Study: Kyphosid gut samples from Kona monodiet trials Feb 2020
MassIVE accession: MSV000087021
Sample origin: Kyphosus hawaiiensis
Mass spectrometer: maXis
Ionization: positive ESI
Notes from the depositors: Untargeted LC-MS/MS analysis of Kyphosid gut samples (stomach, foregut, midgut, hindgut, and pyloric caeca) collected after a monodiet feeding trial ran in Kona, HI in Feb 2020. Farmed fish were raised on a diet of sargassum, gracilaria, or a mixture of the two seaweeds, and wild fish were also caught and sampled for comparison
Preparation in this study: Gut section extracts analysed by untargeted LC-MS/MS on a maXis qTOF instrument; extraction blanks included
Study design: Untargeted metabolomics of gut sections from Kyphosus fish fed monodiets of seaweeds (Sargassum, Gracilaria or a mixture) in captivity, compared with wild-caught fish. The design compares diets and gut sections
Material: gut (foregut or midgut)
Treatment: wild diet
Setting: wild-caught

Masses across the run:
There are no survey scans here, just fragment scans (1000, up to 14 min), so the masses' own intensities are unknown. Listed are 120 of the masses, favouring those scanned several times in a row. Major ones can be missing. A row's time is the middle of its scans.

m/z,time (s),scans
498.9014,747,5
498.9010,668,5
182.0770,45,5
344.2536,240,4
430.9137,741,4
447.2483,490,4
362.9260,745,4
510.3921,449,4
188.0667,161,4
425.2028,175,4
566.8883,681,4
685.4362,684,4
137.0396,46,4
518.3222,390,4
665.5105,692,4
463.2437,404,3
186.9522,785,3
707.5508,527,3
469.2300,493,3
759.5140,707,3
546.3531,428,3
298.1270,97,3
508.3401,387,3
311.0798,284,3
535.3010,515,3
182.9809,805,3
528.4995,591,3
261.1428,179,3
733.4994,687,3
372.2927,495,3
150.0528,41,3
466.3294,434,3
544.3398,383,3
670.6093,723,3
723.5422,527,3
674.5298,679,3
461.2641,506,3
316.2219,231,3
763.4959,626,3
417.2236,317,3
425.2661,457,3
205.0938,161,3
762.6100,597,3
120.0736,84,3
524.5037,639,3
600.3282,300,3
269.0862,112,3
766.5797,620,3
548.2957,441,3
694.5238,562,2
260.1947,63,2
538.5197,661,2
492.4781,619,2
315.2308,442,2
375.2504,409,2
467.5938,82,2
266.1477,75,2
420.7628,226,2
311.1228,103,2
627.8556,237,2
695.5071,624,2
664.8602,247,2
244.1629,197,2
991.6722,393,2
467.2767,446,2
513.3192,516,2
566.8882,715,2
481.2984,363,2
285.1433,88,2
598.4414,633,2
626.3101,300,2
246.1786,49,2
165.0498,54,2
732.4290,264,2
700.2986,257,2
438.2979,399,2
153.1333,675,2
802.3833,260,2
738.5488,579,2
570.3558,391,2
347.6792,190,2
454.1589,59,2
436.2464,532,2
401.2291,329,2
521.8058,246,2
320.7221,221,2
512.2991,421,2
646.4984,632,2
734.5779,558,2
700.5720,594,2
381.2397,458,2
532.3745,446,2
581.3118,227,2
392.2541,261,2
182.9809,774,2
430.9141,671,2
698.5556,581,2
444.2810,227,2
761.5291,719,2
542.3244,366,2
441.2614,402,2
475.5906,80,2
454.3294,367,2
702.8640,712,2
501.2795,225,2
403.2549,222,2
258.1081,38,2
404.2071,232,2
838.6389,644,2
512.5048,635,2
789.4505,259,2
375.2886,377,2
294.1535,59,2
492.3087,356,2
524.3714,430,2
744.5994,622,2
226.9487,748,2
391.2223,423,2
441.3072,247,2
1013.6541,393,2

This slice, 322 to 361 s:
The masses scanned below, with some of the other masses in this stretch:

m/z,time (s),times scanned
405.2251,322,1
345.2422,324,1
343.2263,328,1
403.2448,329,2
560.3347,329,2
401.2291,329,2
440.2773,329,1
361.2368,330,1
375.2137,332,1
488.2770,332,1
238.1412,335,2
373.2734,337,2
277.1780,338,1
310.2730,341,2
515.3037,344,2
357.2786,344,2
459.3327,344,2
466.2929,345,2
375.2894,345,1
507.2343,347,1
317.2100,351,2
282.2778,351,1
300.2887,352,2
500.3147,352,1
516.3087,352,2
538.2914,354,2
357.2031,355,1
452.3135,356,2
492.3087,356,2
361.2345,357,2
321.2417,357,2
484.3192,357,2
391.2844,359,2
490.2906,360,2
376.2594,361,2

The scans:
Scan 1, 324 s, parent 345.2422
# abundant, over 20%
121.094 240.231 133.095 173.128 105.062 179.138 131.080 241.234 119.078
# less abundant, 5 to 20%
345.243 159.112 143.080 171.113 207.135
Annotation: Composition C22H33O3+; not identified further. This scan alone may not settle the call. Some main peaks are unassigned, so the spectrum may be mixed.

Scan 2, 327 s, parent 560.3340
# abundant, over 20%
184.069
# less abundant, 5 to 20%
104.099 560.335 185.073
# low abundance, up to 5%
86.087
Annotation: Composition C28H51NO8P+; not identified further. This scan alone may not settle the call.

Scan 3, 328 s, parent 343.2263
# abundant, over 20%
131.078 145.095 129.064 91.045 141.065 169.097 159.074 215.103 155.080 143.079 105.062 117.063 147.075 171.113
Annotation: Tentative composition C22H31O3+. Another ion of the same compound would help confirm this. Some main peaks are unassigned, so the spectrum may be mixed.

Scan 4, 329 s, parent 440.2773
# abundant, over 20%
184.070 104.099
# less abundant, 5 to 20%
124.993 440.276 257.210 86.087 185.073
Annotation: Tentative composition C20H43NO7P+.

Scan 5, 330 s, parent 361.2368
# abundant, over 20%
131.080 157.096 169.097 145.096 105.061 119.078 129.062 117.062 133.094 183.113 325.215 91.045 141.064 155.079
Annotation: Tentative composition C22H33O4+. Some main peaks are unassigned, so the spectrum may be mixed.

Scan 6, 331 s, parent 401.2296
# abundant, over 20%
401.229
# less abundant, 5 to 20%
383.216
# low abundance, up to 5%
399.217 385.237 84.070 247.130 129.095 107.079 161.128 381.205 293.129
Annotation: Tentative composition C22H34NaO5+. This scan alone may not settle the call.

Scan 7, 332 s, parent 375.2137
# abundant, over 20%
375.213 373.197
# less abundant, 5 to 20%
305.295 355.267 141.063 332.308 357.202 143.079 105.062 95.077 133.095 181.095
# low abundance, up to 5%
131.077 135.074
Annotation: Tentative composition C20H32NaO5+.

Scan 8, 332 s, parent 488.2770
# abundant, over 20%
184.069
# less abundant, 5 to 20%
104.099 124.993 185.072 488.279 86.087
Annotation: Composition C24H43NO7P+; not identified further.

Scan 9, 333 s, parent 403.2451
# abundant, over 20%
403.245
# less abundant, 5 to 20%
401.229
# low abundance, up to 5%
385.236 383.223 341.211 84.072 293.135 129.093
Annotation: C22H36NaO5+; most likely C22H36O5 as [M+Na]+. No structure assigned.

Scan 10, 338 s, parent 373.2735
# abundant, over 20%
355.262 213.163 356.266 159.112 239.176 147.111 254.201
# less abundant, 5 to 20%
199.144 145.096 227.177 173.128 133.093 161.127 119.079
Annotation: Composition C24H37O3+; not identified further. Some main peaks are unassigned, so the spectrum may be mixed.

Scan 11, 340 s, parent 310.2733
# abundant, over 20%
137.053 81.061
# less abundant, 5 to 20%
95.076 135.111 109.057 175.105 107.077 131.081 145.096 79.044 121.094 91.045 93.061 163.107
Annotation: No confident formula. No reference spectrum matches.

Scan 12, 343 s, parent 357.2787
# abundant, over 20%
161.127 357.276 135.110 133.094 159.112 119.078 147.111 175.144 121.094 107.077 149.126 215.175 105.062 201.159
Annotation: No confident formula. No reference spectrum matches.

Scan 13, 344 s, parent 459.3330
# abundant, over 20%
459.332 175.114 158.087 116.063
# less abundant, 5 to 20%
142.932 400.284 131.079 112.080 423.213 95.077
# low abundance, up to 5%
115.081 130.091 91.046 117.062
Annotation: Tentative composition C26H43N4O3+.

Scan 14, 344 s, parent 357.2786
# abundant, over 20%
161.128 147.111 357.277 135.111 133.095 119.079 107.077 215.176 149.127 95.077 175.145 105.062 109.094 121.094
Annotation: Tentative composition C24H37O2+. Some main peaks are unassigned, so the spectrum may be mixed.

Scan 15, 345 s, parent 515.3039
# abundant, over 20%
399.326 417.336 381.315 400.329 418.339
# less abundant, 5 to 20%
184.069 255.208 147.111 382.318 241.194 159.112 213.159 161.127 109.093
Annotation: No confident formula. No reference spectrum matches.

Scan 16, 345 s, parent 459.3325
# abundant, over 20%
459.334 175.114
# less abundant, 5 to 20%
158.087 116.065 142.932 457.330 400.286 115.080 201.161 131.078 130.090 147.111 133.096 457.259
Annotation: Tentative composition C26H43N4O3+.

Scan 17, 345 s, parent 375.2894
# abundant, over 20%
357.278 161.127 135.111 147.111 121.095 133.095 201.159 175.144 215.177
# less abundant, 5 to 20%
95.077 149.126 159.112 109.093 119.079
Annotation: Composition C24H39O3+; not identified further. Some main peaks are unassigned, so the spectrum may be mixed.

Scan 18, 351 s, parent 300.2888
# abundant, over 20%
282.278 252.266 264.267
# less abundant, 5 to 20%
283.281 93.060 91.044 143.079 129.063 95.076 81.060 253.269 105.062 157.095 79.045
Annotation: C18H38NO2+; most likely C18H37NO2 as [M+H]+. No structure assigned.

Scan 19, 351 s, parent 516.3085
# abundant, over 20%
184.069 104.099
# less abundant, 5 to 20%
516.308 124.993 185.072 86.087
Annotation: Composition C26H47NO7P+; not identified further. This scan alone may not settle the call.

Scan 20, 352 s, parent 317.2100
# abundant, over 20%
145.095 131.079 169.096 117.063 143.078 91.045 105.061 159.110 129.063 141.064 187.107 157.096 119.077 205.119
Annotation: No confident formula. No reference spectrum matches.

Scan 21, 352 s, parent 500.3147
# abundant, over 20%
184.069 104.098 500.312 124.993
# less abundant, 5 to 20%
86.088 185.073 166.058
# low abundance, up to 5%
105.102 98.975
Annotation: Tentative composition C26H47NO6P+. This scan alone may not settle the call. Some main peaks are unassigned, so the spectrum may be mixed.

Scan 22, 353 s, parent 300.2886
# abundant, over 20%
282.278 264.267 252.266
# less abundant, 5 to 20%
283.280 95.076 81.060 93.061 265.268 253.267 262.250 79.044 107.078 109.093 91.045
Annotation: C18H38NO2+; most likely C18H37NO2 as [M+H]+. No structure assigned.

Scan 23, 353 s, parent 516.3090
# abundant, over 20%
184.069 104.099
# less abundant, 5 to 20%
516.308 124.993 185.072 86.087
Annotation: Composition C26H47NO7P+; not identified further. This scan alone may not settle the call.

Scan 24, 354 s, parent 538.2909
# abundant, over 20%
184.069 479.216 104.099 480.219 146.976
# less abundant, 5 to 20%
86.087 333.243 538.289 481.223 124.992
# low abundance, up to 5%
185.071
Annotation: Tentative composition C26H46NNaO7P+. This scan alone may not settle the call.

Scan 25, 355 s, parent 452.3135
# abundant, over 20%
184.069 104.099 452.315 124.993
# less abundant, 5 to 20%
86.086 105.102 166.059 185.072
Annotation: Composition C22H47NO6P+; not identified further. This scan alone may not settle the call. Some main peaks are unassigned, so the spectrum may be mixed.

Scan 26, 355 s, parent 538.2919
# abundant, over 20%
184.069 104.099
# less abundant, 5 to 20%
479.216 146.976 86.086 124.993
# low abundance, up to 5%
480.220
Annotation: Tentative composition C26H46NNaO7P+. This scan alone may not settle the call.

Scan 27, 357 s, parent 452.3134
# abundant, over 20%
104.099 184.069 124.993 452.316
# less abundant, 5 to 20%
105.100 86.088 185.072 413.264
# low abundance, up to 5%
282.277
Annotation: Tentative composition C22H47NO6P+. This scan alone may not settle the call. Some main peaks are unassigned, so the spectrum may be mixed.

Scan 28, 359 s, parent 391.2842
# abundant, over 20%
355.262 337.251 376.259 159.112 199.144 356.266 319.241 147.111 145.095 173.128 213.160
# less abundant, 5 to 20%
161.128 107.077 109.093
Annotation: Composition C24H39O4+; not identified further. Some main peaks are unassigned, so the spectrum may be mixed.

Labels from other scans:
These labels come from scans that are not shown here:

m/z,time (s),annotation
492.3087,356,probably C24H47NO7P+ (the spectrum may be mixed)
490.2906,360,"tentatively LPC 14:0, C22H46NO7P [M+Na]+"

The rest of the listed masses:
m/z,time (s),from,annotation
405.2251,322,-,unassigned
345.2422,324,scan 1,probably C22H33O3+ (the spectrum may be mixed)
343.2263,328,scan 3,tentatively C22H31O3+ (the spectrum may be mixed)
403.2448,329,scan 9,probably C22H36O5 [M+Na]+
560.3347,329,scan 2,probably C28H51NO8P+
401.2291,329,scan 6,tentatively C22H34NaO5+
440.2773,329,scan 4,tentatively C20H43NO7P+
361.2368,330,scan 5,tentatively C22H33O4+ (the spectrum may be mixed)
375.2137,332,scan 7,tentatively C20H32NaO5+
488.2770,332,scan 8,probably C24H43NO7P+
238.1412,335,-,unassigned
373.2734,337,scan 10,probably C24H37O3+ (the spectrum may be mixed)
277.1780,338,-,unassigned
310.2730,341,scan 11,unassigned
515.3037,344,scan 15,unassigned
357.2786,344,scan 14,tentatively C24H37O2+ (the spectrum may be mixed)
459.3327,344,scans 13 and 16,tentatively C26H43N4O3+
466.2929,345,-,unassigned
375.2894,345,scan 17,probably C24H39O3+ (the spectrum may be mixed)
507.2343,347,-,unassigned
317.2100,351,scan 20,unassigned
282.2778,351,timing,probably [M+H-H2O]+ of the molecule that gives 300.2887 (C18H37NO2)
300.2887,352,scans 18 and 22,probably C18H37NO2 [M+H]+
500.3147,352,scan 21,tentatively C26H47NO6P+ (the spectrum may be mixed)
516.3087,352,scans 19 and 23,probably C26H47NO7P+
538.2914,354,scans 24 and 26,tentatively C26H46NNaO7P+
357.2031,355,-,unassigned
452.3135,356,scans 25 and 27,probably C22H47NO6P+ (the spectrum may be mixed)
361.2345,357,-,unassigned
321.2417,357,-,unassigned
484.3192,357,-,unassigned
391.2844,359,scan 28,probably C24H39O4+ (the spectrum may be mixed)
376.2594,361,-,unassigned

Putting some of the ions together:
- At 352 s, 2 masses probably come from one molecule, C18H37NO2: 300.2887 [M+H]+ and 282.2778 [M+H-H2O]+.